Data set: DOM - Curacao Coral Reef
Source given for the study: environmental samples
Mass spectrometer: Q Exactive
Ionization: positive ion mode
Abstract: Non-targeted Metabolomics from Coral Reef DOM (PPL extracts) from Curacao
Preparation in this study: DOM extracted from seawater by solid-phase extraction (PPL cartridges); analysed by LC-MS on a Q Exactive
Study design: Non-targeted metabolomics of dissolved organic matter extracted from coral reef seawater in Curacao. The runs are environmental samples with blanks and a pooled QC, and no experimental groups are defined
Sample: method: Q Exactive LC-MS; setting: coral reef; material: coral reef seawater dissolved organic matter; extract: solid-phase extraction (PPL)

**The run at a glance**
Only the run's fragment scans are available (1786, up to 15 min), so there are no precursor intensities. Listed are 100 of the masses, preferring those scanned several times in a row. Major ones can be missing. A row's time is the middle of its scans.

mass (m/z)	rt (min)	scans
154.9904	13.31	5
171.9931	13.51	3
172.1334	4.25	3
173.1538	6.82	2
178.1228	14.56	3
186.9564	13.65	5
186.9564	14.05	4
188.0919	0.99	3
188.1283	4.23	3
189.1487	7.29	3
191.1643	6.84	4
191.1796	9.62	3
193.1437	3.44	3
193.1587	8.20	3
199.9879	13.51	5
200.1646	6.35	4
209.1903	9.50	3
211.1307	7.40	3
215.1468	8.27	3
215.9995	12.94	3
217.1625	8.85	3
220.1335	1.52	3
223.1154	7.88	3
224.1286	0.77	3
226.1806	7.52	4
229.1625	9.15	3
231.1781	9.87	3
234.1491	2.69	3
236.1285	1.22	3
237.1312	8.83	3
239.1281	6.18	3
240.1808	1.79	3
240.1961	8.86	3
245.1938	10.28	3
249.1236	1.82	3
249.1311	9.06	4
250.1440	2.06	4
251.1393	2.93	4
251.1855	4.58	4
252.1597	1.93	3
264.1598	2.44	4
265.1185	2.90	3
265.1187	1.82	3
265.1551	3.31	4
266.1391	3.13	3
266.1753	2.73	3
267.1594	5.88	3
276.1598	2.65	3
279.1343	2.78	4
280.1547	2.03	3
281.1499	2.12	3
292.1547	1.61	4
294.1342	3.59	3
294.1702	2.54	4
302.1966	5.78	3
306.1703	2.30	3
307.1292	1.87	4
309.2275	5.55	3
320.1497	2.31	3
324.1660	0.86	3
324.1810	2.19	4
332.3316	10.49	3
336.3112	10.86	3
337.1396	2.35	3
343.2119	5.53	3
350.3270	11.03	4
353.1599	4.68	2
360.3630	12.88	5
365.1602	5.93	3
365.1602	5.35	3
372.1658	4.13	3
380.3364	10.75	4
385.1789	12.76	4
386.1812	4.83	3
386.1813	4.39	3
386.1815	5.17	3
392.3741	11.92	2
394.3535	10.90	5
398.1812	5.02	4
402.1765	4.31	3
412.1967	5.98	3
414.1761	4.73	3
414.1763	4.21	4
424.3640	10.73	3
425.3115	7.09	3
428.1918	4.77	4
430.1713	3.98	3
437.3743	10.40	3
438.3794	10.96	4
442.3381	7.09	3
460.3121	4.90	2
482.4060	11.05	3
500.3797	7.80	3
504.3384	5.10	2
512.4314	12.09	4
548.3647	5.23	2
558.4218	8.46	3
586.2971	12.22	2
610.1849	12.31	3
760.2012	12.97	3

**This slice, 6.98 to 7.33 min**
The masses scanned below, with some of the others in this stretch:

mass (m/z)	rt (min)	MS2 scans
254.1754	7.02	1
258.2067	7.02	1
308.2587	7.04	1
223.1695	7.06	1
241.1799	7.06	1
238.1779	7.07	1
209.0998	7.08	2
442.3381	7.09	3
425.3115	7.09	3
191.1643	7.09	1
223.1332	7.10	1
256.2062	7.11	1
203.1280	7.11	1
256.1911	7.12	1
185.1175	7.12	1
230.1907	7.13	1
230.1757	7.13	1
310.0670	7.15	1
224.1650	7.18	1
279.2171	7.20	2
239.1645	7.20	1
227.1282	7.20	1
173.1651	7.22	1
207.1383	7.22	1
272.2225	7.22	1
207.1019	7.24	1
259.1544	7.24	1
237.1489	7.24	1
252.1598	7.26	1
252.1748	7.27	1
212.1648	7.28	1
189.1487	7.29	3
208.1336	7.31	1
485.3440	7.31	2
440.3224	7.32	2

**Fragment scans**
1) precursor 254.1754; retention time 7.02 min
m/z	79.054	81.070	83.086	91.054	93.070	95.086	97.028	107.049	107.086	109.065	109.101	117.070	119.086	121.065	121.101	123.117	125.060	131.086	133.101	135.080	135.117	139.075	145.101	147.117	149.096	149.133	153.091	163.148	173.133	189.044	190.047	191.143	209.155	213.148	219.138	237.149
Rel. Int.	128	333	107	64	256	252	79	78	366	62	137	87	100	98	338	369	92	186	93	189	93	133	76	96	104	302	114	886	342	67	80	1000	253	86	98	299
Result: Ion formula C14H24NO3+; adduct and structure open. Estimated probability 1.00.
Peak assignments:
- m/z 79.054 C6H7+
- m/z 81.070 C6H9+
- m/z 83.086 C6H11+
- m/z 91.054 C7H7+
- m/z 93.070 C7H9+
- m/z 95.086 C7H11+
- m/z 97.028 C5H5O2+
- m/z 107.049 C7H7O+
- m/z 107.086 C8H11+
- m/z 109.065 C7H9O+
- m/z 109.101 C8H13+
- m/z 117.070 C9H9+
- m/z 119.086 C9H11+
- m/z 121.065 C8H9O+
- m/z 121.101 C9H13+
- m/z 123.117 C9H15+
- m/z 125.060 C7H9O2+
- m/z 131.086 C10H11+
- m/z 133.101 C10H13+
- m/z 135.080 C9H11O+
- m/z 135.117 C10H15+
- m/z 139.075 C8H11O2+
- m/z 145.101 C11H13+
- m/z 147.117 C11H15+
- m/z 149.096 C10H13O+
- m/z 149.133 C11H17+
- m/z 153.091 C9H13O2+
- m/z 163.148 C12H19+
- m/z 173.133 C13H17+
- m/z 191.143 C13H19O+
- m/z 209.155 C13H21O2+
- m/z 213.148 C12H21O3+
- m/z 219.138 C14H19O2+
- m/z 237.149 C14H21O3+

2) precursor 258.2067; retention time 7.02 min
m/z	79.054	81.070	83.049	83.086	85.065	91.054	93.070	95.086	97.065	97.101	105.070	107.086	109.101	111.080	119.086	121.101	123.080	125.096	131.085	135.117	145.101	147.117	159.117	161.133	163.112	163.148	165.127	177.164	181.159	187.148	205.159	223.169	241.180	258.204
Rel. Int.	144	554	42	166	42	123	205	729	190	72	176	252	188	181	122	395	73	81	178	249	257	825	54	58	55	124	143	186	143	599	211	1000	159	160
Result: C14H28NO3+; most likely C14H24O3 as [M+NH4]+. No structure assigned. Estimated probability 0.97.
Peak assignments:
- m/z 79.054 C6H7+
- m/z 81.070 C6H9+
- m/z 83.049 C5H7O+
- m/z 83.086 C6H11+
- m/z 85.065 C5H9O+
- m/z 91.054 C7H7+
- m/z 93.070 C7H9+
- m/z 95.086 C7H11+
- m/z 97.065 C6H9O+
- m/z 97.101 C7H13+
- m/z 105.070 C8H9+
- m/z 107.086 C8H11+
- m/z 109.101 C8H13+
- m/z 111.080 C7H11O+
- m/z 119.086 C9H11+
- m/z 121.101 C9H13+
- m/z 123.080 C8H11O+
- m/z 125.096 C8H13O+
- m/z 131.085 C10H11+
- m/z 135.117 C10H15+
- m/z 145.101 C11H13+
- m/z 147.117 C11H15+
- m/z 159.117 C12H15+
- m/z 161.133 C12H17+
- m/z 163.112 C11H15O+
- m/z 163.148 C12H19+
- m/z 165.127 C11H17O+
- m/z 177.164 C13H21+
- m/z 181.159 C12H21O+
- m/z 187.148 C14H19+
- m/z 205.159 C14H21O+
- m/z 223.169 C14H23O2+
- m/z 241.180 C14H25O3+
- m/z 258.204 precursor

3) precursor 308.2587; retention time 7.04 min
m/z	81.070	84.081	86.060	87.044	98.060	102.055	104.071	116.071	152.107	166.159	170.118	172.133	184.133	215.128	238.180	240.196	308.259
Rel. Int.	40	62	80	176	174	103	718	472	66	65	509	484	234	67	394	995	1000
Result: Ion formula C19H34NO2+; adduct and structure open. Estimated probability 1.00.
Peak assignments:
- m/z 81.070 C6H9+
- m/z 84.081 C5H10N+
- m/z 86.060 C4H8NO+
- m/z 87.044 C4H7O2+
- m/z 98.060 C5H8NO+
- m/z 102.055 C4H8NO2+
- m/z 104.071 C4H10NO2+
- m/z 116.071 C5H10NO2+
- m/z 152.107 C9H14NO+
- m/z 166.159 C11H20N+
- m/z 170.118 C9H16NO2+
- m/z 172.133 C9H18NO2+
- m/z 184.133 C10H18NO2+
- m/z 238.180 C14H24NO2+
- m/z 240.196 C14H26NO2+
- m/z 308.259 precursor

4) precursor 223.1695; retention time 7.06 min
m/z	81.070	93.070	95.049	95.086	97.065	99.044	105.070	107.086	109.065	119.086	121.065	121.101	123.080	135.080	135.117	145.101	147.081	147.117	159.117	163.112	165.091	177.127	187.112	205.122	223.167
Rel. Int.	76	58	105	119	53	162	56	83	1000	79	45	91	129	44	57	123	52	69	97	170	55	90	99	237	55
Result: Elutes with scan 2, and the two masses fit one molecule, C14H24O3, as [M+NH4]+ there and [M+H-H2O]+ here. That would make the ion C14H23O2+.
Peak assignments:
- m/z 81.070 C6H9+
- m/z 93.070 C7H9+
- m/z 95.049 C6H7O+
- m/z 95.086 C7H11+
- m/z 97.065 C6H9O+
- m/z 99.044 C5H7O2+
- m/z 105.070 C8H9+
- m/z 107.086 C8H11+
- m/z 109.065 C7H9O+
- m/z 119.086 C9H11+
- m/z 121.065 C8H9O+
- m/z 121.101 C9H13+
- m/z 123.080 C8H11O+
- m/z 135.080 C9H11O+
- m/z 135.117 C10H15+
- m/z 145.101 C11H13+
- m/z 147.117 C11H15+
- m/z 159.117 C12H15+
- m/z 163.112 C11H15O+
- m/z 165.091 C10H13O2+
- m/z 177.127 C12H17O+
- m/z 223.167 precursor

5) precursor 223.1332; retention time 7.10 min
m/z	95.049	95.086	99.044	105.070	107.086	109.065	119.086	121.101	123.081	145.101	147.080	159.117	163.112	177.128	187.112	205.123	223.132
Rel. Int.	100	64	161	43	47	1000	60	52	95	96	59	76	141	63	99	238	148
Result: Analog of Rupestonic acid (C=C(C(=O)O)C1CCC(C)C2CC(=O)C(C)=C2C1); mass difference -26.0157, -C2H2. (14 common, 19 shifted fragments) Formula C13H18O3, [M+H]+. The formula is firmer than the structure.
Peak assignments:
- m/z 95.049 C6H7O+
- m/z 95.086 C7H11+
- m/z 105.070 C8H9+
- m/z 107.086 C8H11+
- m/z 109.065 C7H9O+
- m/z 119.086 C9H11+
- m/z 121.101 C9H13+
- m/z 123.081 C8H11O+
- m/z 145.101 C11H13+
- m/z 147.080 C10H11O+
- m/z 159.117 C12H15+
- m/z 163.112 C11H15O+
- m/z 177.128 C12H17O+
- m/z 187.112 C13H15O+
- m/z 205.123 C13H17O2+
- m/z 223.132 precursor

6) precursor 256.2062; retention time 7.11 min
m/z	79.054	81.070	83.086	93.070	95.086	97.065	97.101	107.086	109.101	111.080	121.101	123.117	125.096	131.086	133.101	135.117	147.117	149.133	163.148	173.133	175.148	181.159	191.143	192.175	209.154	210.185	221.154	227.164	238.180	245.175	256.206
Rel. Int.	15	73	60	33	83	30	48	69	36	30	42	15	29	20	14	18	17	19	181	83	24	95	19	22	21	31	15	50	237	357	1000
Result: Small ions: 173.133 C13H17+, 163.148 C12H19+, 149.133 C11H17+, 135.117 C10H15+, 131.086 C10H11+, 121.101 C9H13+, 109.101 C8H13+, 107.086 C8H11+, 97.101 C7H13+, 95.086 C7H11+, 93.070 C7H9+, 83.086 C6H11+, 81.070 C6H9+.

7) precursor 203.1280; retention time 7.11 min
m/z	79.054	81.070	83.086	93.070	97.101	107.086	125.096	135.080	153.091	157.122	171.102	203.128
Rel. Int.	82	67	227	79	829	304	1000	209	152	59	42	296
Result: Tentatively COC(=O)CCCCCCCC(=O)O or a related isomer (C10H18O4, [M+H]+). Estimated probability 0.52.
Structure candidates for C10H18O4 [M+H]+, most likely first:
- COC(=O)CCCCCCCC(=O)O: 48%
- Sebacic acid, O=C(O)CCCCCCCCC(=O)O: 9%
- not listed: 43%
Peak assignments:
- m/z 79.054 C6H7+
- m/z 81.070 C6H9+
- m/z 83.086 C6H11+
- m/z 93.070 C7H9+
- m/z 97.101 C7H13+
- m/z 107.086 C8H11+
- m/z 125.096 C8H13O+
- m/z 135.080 C9H11O+
- m/z 153.091 C9H13O2+
- m/z 157.122 C9H17O2+
- m/z 171.102 C9H15O3+
- m/z 203.128 precursor

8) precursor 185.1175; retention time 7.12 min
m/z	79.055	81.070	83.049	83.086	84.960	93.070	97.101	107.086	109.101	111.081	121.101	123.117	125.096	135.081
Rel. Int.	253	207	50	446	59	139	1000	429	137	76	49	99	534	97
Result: Comes out with scan 7, and together they fit one molecule, C10H18O4, as [M+H]+ there and [M+H-H2O]+ here. That would make the ion C10H17O3+.
Peak assignments:
- m/z 79.055 C6H7+
- m/z 81.070 C6H9+
- m/z 83.049 C5H7O+
- m/z 83.086 C6H11+
- m/z 93.070 C7H9+
- m/z 97.101 C7H13+
- m/z 107.086 C8H11+
- m/z 109.101 C8H13+
- m/z 111.081 C7H11O+
- m/z 121.101 C9H13+
- m/z 123.117 C9H15+
- m/z 125.096 C8H13O+
- m/z 135.081 C9H11O+

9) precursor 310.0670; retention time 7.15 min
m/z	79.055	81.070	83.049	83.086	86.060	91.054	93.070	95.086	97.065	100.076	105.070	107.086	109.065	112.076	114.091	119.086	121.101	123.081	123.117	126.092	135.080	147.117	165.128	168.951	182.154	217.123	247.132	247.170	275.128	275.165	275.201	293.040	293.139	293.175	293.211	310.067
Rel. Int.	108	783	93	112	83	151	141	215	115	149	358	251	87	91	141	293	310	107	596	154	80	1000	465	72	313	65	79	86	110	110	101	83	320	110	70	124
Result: Candidate ion formulas, none certain: C15H17ClNO2S+, score 0.72. Top candidate: [M+H]+ of C15H16ClNO2S. Assuming C15H17ClNO2S+: peaks explained: 293.040 C15H14ClO2S+, 217.123 C14H17O2+, 147.117 C11H15+, 135.080 C9H11O+, 126.092 C7H12NO+, 123.117 C9H15+, 123.081 C8H11O+, 121.101 C9H13+, 119.086 C9H11+, 114.091 C6H12NO+, 112.076 C6H10NO+, 109.065 C7H9O+, 107.086 C8H11+, 105.070 C8H9+, 100.076 C5H10NO+, 97.065 C6H9O+, 95.086 C7H11+, 93.070 C7H9+, 91.054 C7H7+, 86.060 C4H8NO+, 83.086 C6H11+, 83.049 C5H7O+, 81.070 C6H9+, 79.055 C6H7+.

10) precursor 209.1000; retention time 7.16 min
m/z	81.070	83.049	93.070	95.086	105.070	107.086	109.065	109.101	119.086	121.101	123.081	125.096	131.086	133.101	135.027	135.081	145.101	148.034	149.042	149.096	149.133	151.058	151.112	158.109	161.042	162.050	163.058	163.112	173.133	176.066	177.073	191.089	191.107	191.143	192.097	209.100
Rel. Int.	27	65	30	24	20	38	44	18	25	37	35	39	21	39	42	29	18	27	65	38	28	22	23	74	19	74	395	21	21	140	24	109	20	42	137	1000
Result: Ion formula C12H17OS+; adduct and structure open. Estimated probability 0.99.
Peak assignments:
- m/z 81.070 C6H9+
- m/z 83.049 C5H7O+
- m/z 93.070 C7H9+
- m/z 95.086 C7H11+
- m/z 105.070 C8H9+
- m/z 107.086 C8H11+
- m/z 109.065 C7H9O+
- m/z 109.101 C8H13+
- m/z 119.086 C9H11+
- m/z 121.101 C9H13+
- m/z 123.081 C8H11O+
- m/z 125.096 C8H13O+
- m/z 131.086 C10H11+
- m/z 133.101 C10H13+
- m/z 135.027 C8H7S+
- m/z 135.081 C9H11O+
- m/z 145.101 C11H13+
- m/z 149.042 C9H9S+
- m/z 149.096 C10H13O+
- m/z 149.133 C11H17+
- m/z 151.058 C9H11S+
- m/z 151.112 C10H15O+
- m/z 158.109 C12H14+•
- m/z 161.042 C10H9S+
- m/z 162.050 C10H10S+•
- m/z 163.058 C10H11S+
- m/z 163.112 C11H15O+
- m/z 176.066 C11H12S+•
- m/z 177.073 C11H13S+
- m/z 191.089 C12H15S+
- m/z 192.097 C12H16S+•
- m/z 209.100 precursor

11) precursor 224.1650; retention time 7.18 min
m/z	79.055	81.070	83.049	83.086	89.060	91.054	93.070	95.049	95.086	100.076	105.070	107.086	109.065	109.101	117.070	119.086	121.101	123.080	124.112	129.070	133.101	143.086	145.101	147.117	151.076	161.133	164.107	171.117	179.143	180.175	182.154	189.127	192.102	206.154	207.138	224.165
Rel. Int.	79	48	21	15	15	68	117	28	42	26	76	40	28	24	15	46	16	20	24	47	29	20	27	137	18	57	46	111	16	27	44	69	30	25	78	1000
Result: Ion formula C13H22NO2+; adduct and structure open. Estimated probability 0.99.
Peak assignments:
- m/z 79.055 C6H7+
- m/z 81.070 C6H9+
- m/z 83.049 C5H7O+
- m/z 83.086 C6H11+
- m/z 91.054 C7H7+
- m/z 93.070 C7H9+
- m/z 95.049 C6H7O+
- m/z 95.086 C7H11+
- m/z 100.076 C5H10NO+
- m/z 105.070 C8H9+
- m/z 107.086 C8H11+
- m/z 109.065 C7H9O+
- m/z 109.101 C8H13+
- m/z 117.070 C9H9+
- m/z 119.086 C9H11+
- m/z 121.101 C9H13+
- m/z 123.080 C8H11O+
- m/z 124.112 C8H14N+
- m/z 129.070 C10H9+
- m/z 133.101 C10H13+
- m/z 143.086 C11H11+
- m/z 145.101 C11H13+
- m/z 147.117 C11H15+
- m/z 151.076 C9H11O2+
- m/z 161.133 C12H17+
- m/z 164.107 C10H14NO+
- m/z 171.117 C13H15+
- m/z 179.143 C12H19O+
- m/z 180.175 C12H22N+
- m/z 182.154 C11H20NO+
- m/z 189.127 C13H17O+
- m/z 206.154 C13H20NO+
- m/z 207.138 C13H19O2+
- m/z 224.165 precursor

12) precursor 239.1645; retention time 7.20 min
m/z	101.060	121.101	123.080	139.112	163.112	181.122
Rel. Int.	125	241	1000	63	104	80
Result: Ion formula C14H23O3+; adduct and structure open. Estimated probability 0.97.
Peak assignments:
- m/z 101.060 C5H9O2+
- m/z 121.101 C9H13+
- m/z 123.080 C8H11O+
- m/z 139.112 C9H15O+
- m/z 163.112 C11H15O+
- m/z 181.122 C11H17O2+

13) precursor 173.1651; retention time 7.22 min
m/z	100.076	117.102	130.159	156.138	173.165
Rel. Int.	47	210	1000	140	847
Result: Ion formula C9H21N2O+; adduct and structure open. Estimated probability 1.00. Class: Organic carbonic acids and derivatives.
Peak assignments:
- m/z 100.076 C5H10NO+
- m/z 117.102 C5H13N2O+
- m/z 130.159 C8H20N+
- m/z 156.138 C9H18NO+
- m/z 173.165 precursor

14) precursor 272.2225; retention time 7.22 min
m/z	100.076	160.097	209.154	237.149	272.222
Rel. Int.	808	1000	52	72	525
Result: C15H30NO3+; most likely C15H29NO3 as [M+H]+. No structure assigned. Estimated probability 0.93.
Peak assignments:
- m/z 100.076 C5H10NO+
- m/z 160.097 C7H14NO3+
- m/z 209.154 C13H21O2+
- m/z 272.222 precursor

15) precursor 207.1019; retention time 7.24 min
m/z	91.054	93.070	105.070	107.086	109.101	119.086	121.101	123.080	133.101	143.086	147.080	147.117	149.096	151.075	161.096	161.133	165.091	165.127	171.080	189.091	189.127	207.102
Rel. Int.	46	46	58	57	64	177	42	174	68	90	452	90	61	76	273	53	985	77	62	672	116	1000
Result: Ion formula C12H15O3+; adduct and structure open. Estimated probability 1.00.
Peak assignments:
- m/z 91.054 C7H7+
- m/z 93.070 C7H9+
- m/z 105.070 C8H9+
- m/z 107.086 C8H11+
- m/z 109.101 C8H13+
- m/z 119.086 C9H11+
- m/z 121.101 C9H13+
- m/z 123.080 C8H11O+
- m/z 133.101 C10H13+
- m/z 143.086 C11H11+
- m/z 147.080 C10H11O+
- m/z 149.096 C10H13O+
- m/z 151.075 C9H11O2+
- m/z 161.096 C11H13O+
- m/z 165.091 C10H13O2+
- m/z 171.080 C12H11O+
- m/z 189.091 C12H13O2+
- m/z 207.102 precursor

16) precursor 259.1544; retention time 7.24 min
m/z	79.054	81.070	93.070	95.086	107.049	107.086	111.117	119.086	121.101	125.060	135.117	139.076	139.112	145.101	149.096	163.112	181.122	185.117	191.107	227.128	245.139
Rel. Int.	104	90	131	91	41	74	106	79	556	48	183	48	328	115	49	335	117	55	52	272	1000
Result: C13H23O5+; most likely C13H22O5 as [M+H]+. No structure assigned. Estimated probability 0.96.
Peak assignments:
- m/z 79.054 C6H7+
- m/z 81.070 C6H9+
- m/z 93.070 C7H9+
- m/z 95.086 C7H11+
- m/z 107.049 C7H7O+
- m/z 107.086 C8H11+
- m/z 111.117 C8H15+
- m/z 119.086 C9H11+
- m/z 121.101 C9H13+
- m/z 125.060 C7H9O2+
- m/z 135.117 C10H15+
- m/z 139.076 C8H11O2+
- m/z 139.112 C9H15O+
- m/z 145.101 C11H13+
- m/z 149.096 C10H13O+
- m/z 163.112 C11H15O+
- m/z 181.122 C11H17O2+
- m/z 185.117 C10H17O3+
- m/z 191.107 C12H15O2+
- m/z 227.128 C12H19O4+
- m/z 245.139 C12H21O5+

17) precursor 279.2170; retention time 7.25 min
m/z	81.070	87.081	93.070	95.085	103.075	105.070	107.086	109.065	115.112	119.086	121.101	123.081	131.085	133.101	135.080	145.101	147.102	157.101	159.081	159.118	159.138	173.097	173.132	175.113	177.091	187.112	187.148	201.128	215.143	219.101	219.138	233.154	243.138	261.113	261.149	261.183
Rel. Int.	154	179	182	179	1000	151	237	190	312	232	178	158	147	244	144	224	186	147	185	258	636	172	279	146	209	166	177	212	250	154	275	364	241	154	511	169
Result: C14H31O5+; most likely C14H30O5 as [M+H]+. No structure assigned. Estimated probability 0.94. Class: Organooxygen compounds.
Structure candidates for C14H30O5 [M+H]+, most likely first:
- 1-[2-[2-[2-(2-methoxyethoxy)ethoxy]ethoxy]ethoxy]pentane, CCCCCOCCOCCOCCOCCOC: 17%
- COCCOCCOCCOCCOCCC(C)C: 10%
- not listed: 73%
Peak assignments:
- m/z 81.070 C6H9+
- m/z 87.081 C5H11O+
- m/z 93.070 C7H9+
- m/z 95.085 C7H11+
- m/z 103.075 C5H11O2+
- m/z 105.070 C8H9+
- m/z 107.086 C8H11+
- m/z 109.065 C7H9O+
- m/z 115.112 C7H15O+
- m/z 119.086 C9H11+
- m/z 121.101 C9H13+
- m/z 123.081 C8H11O+
- m/z 131.085 C10H11+
- m/z 133.101 C10H13+
- m/z 135.080 C9H11O+
- m/z 145.101 C11H13+
- m/z 147.102 C7H15O3+
- m/z 159.138 C9H19O2+

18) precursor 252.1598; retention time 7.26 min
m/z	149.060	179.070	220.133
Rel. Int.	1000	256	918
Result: C14H22NO3+; most likely C14H21NO3 as [M+H]+. No structure assigned. Estimated probability 1.00. Class: Benzene and substituted derivatives.
Structure candidates for C14H21NO3 [M+H]+, most likely first:
- CCN(CC)C(=O)c1cccc(C(OC)OC)c1 (in silico): 14%
- N,N-diethyl-4-methoxy-3-(methoxymethyl)benzamide, CCN(CC)C(=O)c1ccc(OC)c(COC)c1: 4%
- not listed: 82%
Peak assignments:
- m/z 149.060 C9H9O2+
- m/z 179.070 C10H11O3+
- m/z 220.133 C13H18NO2+

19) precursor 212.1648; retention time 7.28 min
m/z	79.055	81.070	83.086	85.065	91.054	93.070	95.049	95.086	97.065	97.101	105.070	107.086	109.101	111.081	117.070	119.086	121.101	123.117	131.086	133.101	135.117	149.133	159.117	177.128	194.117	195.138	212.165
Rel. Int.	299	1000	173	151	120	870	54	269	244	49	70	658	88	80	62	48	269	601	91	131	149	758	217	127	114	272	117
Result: Ion formula C12H22NO2+; adduct and structure open. Estimated probability 1.00.
Peak assignments:
- m/z 79.055 C6H7+
- m/z 81.070 C6H9+
- m/z 83.086 C6H11+
- m/z 85.065 C5H9O+
- m/z 91.054 C7H7+
- m/z 93.070 C7H9+
- m/z 95.049 C6H7O+
- m/z 95.086 C7H11+
- m/z 97.065 C6H9O+
- m/z 97.101 C7H13+
- m/z 105.070 C8H9+
- m/z 107.086 C8H11+
- m/z 109.101 C8H13+
- m/z 111.081 C7H11O+
- m/z 117.070 C9H9+
- m/z 119.086 C9H11+
- m/z 121.101 C9H13+
- m/z 123.117 C9H15+
- m/z 131.086 C10H11+
- m/z 133.101 C10H13+
- m/z 135.117 C10H15+
- m/z 149.133 C11H17+
- m/z 159.117 C12H15+
- m/z 177.128 C12H17O+
- m/z 195.138 C12H19O2+
- m/z 212.165 precursor

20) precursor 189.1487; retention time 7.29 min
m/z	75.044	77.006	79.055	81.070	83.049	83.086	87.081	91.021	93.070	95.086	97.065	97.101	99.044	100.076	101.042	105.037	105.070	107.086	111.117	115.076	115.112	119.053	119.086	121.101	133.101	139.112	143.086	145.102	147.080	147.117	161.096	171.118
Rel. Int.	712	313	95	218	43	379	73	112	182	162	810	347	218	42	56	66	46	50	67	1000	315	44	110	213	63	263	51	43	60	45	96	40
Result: C10H21O3+; most likely C10H20O3 as [M+H]+. No structure assigned. Estimated probability 0.92.
Peak assignments:
- m/z 75.044 C3H7O2+
- m/z 79.055 C6H7+
- m/z 81.070 C6H9+
- m/z 83.049 C5H7O+
- m/z 83.086 C6H11+
- m/z 87.081 C5H11O+
- m/z 93.070 C7H9+
- m/z 95.086 C7H11+
- m/z 97.065 C6H9O+
- m/z 97.101 C7H13+
- m/z 99.044 C5H7O2+
- m/z 105.070 C8H9+
- m/z 107.086 C8H11+
- m/z 111.117 C8H15+
- m/z 115.076 C6H11O2+
- m/z 115.112 C7H15O+
- m/z 119.086 C9H11+
- m/z 121.101 C9H13+
- m/z 139.112 C9H15O+

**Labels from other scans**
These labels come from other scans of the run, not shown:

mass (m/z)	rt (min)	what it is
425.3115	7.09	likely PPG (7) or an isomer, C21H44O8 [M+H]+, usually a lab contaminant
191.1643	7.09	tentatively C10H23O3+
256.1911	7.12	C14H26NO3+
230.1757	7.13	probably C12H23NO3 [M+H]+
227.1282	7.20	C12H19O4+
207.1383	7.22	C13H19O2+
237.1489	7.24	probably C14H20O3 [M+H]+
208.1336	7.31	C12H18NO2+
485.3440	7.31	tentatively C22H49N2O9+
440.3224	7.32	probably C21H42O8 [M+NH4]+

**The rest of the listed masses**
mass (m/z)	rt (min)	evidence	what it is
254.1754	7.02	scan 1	C14H24NO3+
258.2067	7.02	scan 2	probably C14H24O3 [M+NH4]+
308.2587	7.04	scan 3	C19H34NO2+
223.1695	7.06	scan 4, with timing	probably [M+H-H2O]+ of the molecule that gives 258.2067 (C14H24O3)
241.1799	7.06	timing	probably [M+H]+ of the molecule that gives 258.2067 (C14H24O3)
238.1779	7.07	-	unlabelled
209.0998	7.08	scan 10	C12H17OS+
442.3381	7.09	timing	probably [M+NH4]+ of the molecule that gives 425.3115 (likely PPG (7) or an isomer), usually a lab contaminant
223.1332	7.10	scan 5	probably C13H18O3 [M+H]+
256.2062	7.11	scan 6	unlabelled
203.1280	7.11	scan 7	tentatively COC(=O)CCCCCCCC(=O)O or an isomer, C10H18O4 [M+H]+
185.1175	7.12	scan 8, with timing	probably [M+H-H2O]+ of the molecule that gives 203.1280 (tentatively COC(=O)CCCCCCCC(=O)O or an isomer)
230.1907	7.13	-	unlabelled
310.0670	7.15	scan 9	unlabelled
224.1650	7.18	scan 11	C13H22NO2+
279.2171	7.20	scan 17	probably C14H30O5 [M+H]+
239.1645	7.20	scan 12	C14H23O3+
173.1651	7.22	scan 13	C9H21N2O+
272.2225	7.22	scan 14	probably C15H29NO3 [M+H]+
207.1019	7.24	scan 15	C12H15O3+
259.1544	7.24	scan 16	probably C13H22O5 [M+H]+
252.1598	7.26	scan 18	probably C14H21NO3 [M+H]+
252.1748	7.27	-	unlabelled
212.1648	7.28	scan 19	C12H22NO2+
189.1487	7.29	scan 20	probably C10H20O3 [M+H]+

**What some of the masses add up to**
- At 7.02 min, 3 masses probably come from one molecule, C14H24O3: 258.2067 [M+NH4]+, 241.1799 [M+H]+ and 223.1695 [M+H-H2O]+.
- At 7.09 min, 2 masses probably come from one molecule, likely PPG (7) or an isomer (C21H44O8), usually a lab contaminant: 425.3115 [M+H]+ and 442.3381 [M+NH4]+.
- At 7.11 min, 2 masses probably come from one molecule, tentatively COC(=O)CCCCCCCC(=O)O or an isomer (C10H18O4): 203.1280 [M+H]+ and 185.1175 [M+H-H2O]+.